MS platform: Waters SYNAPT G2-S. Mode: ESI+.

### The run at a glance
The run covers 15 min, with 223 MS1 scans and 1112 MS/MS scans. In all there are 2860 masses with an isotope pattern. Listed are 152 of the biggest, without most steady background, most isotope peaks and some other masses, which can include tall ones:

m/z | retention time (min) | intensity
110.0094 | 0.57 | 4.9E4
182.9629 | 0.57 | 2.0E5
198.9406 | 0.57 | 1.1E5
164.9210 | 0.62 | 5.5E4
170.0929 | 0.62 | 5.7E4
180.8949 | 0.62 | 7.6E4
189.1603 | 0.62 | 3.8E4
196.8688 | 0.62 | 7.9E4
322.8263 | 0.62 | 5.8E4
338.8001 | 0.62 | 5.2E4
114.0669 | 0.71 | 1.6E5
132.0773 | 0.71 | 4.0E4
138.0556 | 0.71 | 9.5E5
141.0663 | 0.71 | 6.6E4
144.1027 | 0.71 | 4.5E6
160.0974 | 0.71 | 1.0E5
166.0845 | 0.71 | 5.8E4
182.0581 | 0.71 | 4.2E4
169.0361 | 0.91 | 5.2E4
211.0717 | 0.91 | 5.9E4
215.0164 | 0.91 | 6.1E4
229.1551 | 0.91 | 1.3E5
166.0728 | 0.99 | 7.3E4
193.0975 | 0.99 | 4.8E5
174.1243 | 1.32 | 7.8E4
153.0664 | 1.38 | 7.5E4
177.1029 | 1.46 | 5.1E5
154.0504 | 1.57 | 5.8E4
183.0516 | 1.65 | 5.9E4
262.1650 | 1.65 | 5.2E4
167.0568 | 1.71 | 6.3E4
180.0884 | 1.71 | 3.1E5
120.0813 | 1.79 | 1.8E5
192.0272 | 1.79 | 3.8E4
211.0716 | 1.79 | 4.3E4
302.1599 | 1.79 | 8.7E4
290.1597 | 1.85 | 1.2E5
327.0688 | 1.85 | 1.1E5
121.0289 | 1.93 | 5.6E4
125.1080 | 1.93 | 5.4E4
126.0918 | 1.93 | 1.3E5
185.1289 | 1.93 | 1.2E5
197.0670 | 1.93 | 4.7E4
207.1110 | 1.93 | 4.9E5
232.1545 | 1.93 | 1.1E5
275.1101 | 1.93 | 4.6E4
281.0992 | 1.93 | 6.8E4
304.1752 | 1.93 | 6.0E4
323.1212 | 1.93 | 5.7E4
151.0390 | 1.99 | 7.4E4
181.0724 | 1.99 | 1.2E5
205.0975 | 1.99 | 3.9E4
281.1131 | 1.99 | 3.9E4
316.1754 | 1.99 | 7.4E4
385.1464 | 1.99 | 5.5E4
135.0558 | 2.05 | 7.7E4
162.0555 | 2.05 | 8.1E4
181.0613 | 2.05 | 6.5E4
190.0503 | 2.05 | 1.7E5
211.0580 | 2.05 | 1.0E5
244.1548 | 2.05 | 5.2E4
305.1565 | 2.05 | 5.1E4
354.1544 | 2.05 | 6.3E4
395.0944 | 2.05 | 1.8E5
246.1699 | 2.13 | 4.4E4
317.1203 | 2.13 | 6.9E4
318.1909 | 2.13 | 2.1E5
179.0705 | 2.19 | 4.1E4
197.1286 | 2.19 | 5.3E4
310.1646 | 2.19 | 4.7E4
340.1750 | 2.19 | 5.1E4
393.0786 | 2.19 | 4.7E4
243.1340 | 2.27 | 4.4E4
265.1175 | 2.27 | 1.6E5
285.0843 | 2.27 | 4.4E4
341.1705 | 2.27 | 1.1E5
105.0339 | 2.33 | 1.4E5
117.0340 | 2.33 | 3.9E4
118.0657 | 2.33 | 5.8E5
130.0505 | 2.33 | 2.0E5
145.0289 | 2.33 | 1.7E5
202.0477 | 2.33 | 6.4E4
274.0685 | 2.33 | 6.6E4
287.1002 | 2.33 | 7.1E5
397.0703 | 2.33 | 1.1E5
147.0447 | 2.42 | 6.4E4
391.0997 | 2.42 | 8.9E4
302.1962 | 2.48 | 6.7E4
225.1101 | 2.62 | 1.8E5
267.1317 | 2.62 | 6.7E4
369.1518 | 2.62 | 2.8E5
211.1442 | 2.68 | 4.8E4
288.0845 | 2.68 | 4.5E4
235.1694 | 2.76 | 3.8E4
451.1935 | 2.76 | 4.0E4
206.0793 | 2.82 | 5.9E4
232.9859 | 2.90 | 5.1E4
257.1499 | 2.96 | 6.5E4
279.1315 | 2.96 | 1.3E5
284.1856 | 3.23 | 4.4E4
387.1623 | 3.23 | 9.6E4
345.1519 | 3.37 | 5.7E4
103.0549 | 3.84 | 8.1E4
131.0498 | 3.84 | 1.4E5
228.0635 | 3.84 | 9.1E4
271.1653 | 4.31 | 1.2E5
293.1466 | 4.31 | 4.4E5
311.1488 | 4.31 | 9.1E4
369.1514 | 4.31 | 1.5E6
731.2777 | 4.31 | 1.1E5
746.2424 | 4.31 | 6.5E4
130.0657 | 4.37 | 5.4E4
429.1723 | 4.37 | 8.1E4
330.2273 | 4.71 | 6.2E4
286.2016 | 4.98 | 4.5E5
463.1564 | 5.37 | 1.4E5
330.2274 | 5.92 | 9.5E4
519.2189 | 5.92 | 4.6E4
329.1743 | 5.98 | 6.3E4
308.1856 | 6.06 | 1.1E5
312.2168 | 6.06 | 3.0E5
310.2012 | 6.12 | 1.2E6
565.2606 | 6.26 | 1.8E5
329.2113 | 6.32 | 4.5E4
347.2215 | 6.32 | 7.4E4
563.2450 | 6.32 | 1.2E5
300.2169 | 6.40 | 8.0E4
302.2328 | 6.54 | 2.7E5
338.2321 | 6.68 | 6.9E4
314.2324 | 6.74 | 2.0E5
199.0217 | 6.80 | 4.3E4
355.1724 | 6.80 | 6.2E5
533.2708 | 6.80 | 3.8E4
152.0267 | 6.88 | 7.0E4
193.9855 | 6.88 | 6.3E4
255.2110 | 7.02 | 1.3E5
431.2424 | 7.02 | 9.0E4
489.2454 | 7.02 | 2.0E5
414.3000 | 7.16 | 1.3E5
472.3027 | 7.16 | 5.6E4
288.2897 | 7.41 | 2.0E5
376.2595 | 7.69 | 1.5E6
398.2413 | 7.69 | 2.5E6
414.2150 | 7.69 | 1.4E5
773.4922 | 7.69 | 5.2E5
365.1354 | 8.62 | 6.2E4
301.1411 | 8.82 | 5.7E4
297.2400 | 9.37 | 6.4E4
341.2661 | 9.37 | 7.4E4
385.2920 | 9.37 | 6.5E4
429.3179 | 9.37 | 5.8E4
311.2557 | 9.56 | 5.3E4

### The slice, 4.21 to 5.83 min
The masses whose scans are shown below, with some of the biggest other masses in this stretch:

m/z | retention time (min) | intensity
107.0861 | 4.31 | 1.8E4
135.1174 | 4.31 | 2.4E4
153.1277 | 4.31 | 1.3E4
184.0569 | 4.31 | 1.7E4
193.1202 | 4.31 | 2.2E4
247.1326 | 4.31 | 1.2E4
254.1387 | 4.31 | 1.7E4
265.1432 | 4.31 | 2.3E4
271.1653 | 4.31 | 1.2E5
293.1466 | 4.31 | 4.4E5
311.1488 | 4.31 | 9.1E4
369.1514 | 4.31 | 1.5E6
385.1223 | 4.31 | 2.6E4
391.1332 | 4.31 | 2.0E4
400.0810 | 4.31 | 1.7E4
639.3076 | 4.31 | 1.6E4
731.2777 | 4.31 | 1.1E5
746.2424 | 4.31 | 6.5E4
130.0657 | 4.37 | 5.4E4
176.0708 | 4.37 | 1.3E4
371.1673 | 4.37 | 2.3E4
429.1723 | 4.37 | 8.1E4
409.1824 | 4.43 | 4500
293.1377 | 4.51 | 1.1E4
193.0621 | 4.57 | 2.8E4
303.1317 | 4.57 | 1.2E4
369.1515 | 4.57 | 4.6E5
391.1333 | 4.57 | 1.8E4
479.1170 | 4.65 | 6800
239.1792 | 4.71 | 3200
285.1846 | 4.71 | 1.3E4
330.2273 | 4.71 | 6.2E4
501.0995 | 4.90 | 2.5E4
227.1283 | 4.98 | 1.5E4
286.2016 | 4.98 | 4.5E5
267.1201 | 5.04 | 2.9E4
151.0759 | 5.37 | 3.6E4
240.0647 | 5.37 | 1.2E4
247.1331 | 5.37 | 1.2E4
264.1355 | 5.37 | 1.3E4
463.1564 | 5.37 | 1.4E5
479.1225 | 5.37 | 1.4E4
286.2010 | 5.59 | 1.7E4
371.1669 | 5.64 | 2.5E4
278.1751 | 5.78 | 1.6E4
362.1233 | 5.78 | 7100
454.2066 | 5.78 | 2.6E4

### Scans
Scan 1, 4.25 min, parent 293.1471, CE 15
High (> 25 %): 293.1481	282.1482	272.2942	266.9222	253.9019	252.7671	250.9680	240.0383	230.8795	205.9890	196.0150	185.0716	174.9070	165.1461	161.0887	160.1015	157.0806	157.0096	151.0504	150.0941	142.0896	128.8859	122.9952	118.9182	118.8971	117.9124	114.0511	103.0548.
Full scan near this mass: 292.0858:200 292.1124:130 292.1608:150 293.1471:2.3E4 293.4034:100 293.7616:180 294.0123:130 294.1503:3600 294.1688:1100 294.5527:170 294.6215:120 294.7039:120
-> Tentative composition C13H22N2NaO4+. Another ion of the same compound would help confirm this. Some main peaks are unassigned, so the spectrum may be mixed.

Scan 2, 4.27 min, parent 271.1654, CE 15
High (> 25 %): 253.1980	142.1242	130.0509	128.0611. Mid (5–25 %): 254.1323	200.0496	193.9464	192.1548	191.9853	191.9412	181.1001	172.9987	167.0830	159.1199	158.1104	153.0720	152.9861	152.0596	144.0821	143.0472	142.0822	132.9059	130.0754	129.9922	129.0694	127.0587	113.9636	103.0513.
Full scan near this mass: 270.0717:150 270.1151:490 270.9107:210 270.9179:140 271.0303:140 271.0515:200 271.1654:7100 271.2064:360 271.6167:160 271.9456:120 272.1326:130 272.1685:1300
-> Losses from the precursor: C5H7NO3 to 142.1242. Ion formula C13H23N2O4+; adduct and structure open. This scan alone may not settle the call. Some main peaks are unassigned, so the spectrum may be mixed.

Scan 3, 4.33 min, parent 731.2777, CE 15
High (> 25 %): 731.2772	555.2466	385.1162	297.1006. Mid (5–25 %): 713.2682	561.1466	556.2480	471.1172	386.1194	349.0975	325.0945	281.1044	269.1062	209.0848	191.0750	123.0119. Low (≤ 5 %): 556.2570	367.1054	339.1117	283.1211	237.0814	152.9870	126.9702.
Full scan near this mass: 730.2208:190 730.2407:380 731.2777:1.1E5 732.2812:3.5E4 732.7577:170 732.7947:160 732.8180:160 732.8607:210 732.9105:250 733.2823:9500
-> Losses from the precursor: H2O to 713.2682, C6H8O6 to 555.2466. Candidate ion formulas, none certain: C30H53O16P2+, score 0.44. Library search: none.

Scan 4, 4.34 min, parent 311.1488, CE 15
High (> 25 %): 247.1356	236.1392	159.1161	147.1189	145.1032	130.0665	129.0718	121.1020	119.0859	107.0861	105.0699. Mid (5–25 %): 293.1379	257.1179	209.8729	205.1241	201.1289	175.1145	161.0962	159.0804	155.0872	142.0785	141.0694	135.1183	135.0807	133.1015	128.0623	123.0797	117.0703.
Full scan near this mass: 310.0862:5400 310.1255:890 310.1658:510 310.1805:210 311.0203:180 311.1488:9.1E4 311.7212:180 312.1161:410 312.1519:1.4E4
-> Losses from the precursor: H2O to 293.1379, 3 H2O to 257.1179, C6H8O6 to 135.1183. Ion C16H23O6+, likely [M+H]+ of C16H22O6; structure open.

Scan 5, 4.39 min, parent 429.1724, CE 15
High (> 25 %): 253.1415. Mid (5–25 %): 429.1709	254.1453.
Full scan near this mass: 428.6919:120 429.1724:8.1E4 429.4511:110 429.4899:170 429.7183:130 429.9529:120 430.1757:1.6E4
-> Ion formula C18H30NaO10+; adduct and structure open.

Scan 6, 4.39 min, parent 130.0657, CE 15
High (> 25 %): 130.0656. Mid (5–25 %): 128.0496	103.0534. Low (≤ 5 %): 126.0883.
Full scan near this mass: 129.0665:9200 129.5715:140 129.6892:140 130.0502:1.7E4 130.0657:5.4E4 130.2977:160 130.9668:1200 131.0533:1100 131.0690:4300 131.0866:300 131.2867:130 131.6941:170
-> Tentative composition C9H8N+.

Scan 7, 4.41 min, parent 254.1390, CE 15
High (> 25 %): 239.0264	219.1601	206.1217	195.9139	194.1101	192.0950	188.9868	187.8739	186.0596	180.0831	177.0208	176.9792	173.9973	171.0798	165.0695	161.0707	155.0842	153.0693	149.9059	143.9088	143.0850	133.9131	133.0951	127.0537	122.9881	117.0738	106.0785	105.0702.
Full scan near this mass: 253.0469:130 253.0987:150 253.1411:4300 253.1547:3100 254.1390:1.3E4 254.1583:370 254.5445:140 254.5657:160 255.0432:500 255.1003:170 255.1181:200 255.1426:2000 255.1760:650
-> Comes out with scan 2, and the two masses fit one molecule, C13H22N2O4, as [M+H]+ there and [M+H-NH3]+ here. The ion is then C13H20NO4+.

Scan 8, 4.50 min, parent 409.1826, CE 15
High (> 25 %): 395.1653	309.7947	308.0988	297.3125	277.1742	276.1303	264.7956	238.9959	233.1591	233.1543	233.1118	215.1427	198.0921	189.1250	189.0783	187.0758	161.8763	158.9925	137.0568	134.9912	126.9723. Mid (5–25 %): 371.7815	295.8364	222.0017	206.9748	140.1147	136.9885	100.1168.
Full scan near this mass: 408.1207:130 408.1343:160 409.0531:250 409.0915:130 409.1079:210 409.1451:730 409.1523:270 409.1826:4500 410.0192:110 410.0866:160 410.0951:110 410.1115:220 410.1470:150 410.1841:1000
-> Ion formula C19H30NaO8+; adduct and structure open. This scan alone may not settle the call. Some main peaks are unassigned, so the spectrum may be mixed.

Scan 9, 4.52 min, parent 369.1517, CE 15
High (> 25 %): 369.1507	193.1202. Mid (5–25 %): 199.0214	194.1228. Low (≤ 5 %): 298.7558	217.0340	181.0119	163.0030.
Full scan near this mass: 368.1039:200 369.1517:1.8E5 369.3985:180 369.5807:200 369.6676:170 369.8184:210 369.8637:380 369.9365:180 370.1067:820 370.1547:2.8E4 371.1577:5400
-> Peaks explained: 217.0340 C8H9O7+, 199.0214 C6H8NaO6+, 193.1202 C10H18NaO2+. Ion C16H26NaO8+, likely [M+Na]+ of C16H26O8; structure open.

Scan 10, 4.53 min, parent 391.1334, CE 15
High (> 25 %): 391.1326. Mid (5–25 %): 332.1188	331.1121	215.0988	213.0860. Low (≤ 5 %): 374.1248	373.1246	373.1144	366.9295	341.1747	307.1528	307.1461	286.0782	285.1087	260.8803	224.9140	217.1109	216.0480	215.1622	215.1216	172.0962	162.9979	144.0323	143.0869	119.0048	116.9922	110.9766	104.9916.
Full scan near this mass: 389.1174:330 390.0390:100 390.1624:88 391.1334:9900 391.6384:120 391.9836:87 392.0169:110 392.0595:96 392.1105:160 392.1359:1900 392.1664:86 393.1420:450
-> Elutes with scan 9, and the two masses fit one molecule, C16H26O8, as [M+Na]+ there and [M+2Na-H]+ here. From this scan alone: Losses from the precursor: H2O to 373.1246, C2H4O2 to 331.1121. By mass alone: 143.0869 C11H11+. No confident formula. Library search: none.

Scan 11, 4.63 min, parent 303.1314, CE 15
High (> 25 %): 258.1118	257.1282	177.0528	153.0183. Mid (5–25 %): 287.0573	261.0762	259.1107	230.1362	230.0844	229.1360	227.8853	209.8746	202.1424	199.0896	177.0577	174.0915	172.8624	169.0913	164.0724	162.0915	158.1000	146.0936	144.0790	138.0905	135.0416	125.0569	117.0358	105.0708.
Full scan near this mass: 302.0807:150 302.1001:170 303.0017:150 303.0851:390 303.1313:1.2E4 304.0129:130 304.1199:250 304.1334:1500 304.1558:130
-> Losses from the precursor: CH3NO to 258.1118. Tentative composition C14H20N2NaO4+. Another ion of the same compound would help confirm this.

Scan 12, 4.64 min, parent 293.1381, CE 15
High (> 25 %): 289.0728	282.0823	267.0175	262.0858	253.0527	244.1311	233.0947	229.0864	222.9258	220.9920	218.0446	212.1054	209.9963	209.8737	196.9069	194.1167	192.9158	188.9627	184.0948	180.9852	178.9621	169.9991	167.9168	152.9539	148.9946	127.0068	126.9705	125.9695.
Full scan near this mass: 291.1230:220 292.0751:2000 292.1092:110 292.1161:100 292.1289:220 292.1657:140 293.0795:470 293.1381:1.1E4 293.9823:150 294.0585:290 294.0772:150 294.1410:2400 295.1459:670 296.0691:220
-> Tentative composition C16H21O5+. This scan alone may not settle the call. Some main peaks are unassigned, so the spectrum may be mixed.

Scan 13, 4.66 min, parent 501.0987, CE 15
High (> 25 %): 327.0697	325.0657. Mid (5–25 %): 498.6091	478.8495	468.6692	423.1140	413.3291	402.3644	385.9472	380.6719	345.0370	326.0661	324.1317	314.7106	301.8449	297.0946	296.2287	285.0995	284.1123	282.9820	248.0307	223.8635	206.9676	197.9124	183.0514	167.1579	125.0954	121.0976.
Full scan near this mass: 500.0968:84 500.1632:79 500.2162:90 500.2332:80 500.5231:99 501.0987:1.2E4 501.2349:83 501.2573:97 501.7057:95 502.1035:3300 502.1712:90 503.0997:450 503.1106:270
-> Losses from the precursor: C6H8O6 to 325.0657. Tentative composition C22H22NaO12+. This scan alone may not settle the call.

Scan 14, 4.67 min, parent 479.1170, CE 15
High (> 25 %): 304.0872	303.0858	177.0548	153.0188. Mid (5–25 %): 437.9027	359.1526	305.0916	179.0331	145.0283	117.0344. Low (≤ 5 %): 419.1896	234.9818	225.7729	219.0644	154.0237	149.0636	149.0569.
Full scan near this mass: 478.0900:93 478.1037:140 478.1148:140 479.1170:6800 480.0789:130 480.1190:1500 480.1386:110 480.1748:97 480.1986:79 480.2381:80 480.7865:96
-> Assigned ions: 303.0858 C16H15O6+, 179.0331 C9H7O4+, 177.0548 C10H9O3+, 153.0188 C7H5O4+, 145.0283 C9H5O2+, 117.0344 C8H5O+. Ion formula C22H23O12+; adduct and structure open. Likely class: Flavonoids.

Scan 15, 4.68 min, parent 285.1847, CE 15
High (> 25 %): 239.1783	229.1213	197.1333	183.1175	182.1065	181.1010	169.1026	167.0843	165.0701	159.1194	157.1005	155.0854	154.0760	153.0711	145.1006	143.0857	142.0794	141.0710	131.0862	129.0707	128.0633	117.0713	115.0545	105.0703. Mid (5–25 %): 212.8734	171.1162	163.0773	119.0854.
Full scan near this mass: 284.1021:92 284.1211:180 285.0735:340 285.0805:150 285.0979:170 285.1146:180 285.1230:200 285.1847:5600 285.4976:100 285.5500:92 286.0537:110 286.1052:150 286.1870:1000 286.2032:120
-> Peaks explained: 183.1175 C14H15+, 155.0854 C12H11+. Ion formula C19H25O2+; adduct and structure open.

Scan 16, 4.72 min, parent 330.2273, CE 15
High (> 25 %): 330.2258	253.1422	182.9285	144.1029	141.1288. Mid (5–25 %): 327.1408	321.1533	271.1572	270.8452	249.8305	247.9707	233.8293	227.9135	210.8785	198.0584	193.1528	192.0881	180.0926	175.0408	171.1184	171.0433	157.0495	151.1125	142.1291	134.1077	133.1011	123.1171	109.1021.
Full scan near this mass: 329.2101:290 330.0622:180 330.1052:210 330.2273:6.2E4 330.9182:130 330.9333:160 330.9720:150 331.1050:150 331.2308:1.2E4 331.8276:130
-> Fragment formulas: 253.1422 C14H21O4+, 144.1029 C7H14NO2+, 141.1288 C9H17O+. Tentative composition C17H32NO5+.

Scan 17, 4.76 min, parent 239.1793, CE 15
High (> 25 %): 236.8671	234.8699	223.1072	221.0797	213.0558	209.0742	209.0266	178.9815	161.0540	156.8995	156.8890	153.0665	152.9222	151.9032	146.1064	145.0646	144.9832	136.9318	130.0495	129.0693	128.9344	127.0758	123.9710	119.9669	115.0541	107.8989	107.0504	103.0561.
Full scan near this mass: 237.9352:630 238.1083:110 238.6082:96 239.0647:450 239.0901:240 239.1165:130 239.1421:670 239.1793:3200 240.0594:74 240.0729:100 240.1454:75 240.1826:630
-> Tentative composition C18H23+. This scan alone may not settle the call. Some main peaks are unassigned, so the spectrum may be mixed.

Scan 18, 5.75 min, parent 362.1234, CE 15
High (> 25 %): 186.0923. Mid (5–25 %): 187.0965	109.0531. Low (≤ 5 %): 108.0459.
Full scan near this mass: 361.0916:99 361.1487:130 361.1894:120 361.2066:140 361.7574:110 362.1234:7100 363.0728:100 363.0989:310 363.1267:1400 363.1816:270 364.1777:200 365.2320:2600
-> Fragments: 186.0923 C12H12NO+, 108.0459 C6H6NO+. Ion C18H20NO7+, likely [M+H]+ of C18H19NO7; structure open. Likely class: Organooxygen compounds.
Candidates for C18H19NO7 [M+H]+, with the chance of each:
O=C(O)C1OC(Oc2ccc(Nc3ccccc3)cc2)C(O)C(O)C1O (in silico) (0.19)
not listed (0.81)

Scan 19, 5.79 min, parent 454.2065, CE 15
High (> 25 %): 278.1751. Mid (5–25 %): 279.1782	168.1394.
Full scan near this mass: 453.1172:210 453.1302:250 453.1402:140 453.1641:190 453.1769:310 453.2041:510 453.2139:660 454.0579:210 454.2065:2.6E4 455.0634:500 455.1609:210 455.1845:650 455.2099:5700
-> Assigned product ions: 278.1751 C16H24NO3+, 168.1394 C10H18NO+. Ion C22H32NO9+, likely [M+H]+ of C22H31NO9; structure open. Likely class: Organooxygen compounds.
Candidates for C22H31NO9 [M+H]+, with the chance of each:
O=C(O)C1OC(Oc2cc(CCCCC(=O)N3CCCCC3)ccc2O)C(O)C(O)C1O (in silico) (0.08)
O=C(O)C1OC(Oc2ccc(CCCCC(=O)N3CCCCC3)cc2O)C(O)C(O)C1O (in silico) (0.08)
not listed (0.84)

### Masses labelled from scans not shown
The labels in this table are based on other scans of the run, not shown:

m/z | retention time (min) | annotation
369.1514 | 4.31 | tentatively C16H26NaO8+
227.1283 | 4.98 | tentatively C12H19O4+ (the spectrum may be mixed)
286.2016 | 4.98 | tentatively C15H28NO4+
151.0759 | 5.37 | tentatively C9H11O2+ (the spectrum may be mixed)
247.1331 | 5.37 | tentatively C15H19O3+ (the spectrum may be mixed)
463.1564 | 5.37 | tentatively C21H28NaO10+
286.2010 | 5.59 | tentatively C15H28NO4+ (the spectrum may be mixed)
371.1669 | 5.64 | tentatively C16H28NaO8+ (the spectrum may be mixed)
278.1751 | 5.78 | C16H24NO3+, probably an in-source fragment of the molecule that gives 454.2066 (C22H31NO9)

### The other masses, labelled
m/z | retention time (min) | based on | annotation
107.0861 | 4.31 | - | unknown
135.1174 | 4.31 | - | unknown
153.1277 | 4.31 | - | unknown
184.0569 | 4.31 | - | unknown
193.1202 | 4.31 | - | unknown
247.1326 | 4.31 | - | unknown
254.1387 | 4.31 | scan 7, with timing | probably [M+H-NH3]+ of the molecule that gives 271.1653 (C13H22N2O4)
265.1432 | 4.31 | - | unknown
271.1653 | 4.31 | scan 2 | probably C13H23N2O4+ (the spectrum may be mixed), which with 293.1466 and 254.1387 fits [M+H]+ of C13H22N2O4
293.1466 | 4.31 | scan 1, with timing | probably [M+Na]+ of the molecule that gives 271.1653 (C13H22N2O4)
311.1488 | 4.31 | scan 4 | probably C16H22O6 [M+H]+
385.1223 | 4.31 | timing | probably [M+K]+ of the molecule that gives 369.1514 (tentatively C16H26O8)
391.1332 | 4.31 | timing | probably [M+2Na-H]+ of the molecule that gives 369.1514 (tentatively C16H26O8)
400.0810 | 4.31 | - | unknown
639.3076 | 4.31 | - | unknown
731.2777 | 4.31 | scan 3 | unknown
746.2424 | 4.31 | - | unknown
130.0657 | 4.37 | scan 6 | tentatively C9H8N+
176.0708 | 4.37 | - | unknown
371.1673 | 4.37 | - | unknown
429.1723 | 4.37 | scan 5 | C18H30NaO10+
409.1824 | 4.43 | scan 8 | probably C19H30NaO8+ (the spectrum may be mixed)
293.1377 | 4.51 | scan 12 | tentatively C16H21O5+ (the spectrum may be mixed)
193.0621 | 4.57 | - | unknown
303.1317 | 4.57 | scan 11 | tentatively C14H20N2NaO4+
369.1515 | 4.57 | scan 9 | probably C16H26O8 [M+Na]+
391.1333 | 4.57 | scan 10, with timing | probably [M+2Na-H]+ of the molecule that gives 369.1515 (C16H26O8)
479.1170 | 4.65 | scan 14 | C22H23O12+
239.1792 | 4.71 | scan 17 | tentatively C18H23+ (the spectrum may be mixed)
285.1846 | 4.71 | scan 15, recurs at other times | C19H25O2+ (perhaps background, or a peak's tail)
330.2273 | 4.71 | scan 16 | tentatively C17H32NO5+
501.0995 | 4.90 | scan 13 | tentatively C22H22NaO12+
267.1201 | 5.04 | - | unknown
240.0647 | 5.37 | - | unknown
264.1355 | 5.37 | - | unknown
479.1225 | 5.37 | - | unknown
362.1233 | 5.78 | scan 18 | probably C18H19NO7 [M+H]+
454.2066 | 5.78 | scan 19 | probably C22H31NO9 [M+H]+

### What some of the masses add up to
- At 4.31 min, 3 masses probably come from one molecule, C13H22N2O4: 271.1653 [M+H]+, 293.1466 [M+Na]+ and 254.1387 [M+H-NH3]+.
- At 4.31 min, 3 masses probably come from one molecule, C16H26O8: 369.1514 [M+Na]+, 385.1223 [M+K]+ and 391.1332 [M+2Na-H]+.
- At 4.57 min, 2 masses probably come from one molecule, C16H26O8: 369.1515 [M+Na]+ and 391.1333 [M+2Na-H]+.
- At 5.78 min, 2 masses probably come from one molecule, C22H31NO9: 454.2066 [M+H]+ and 278.1751 fragment.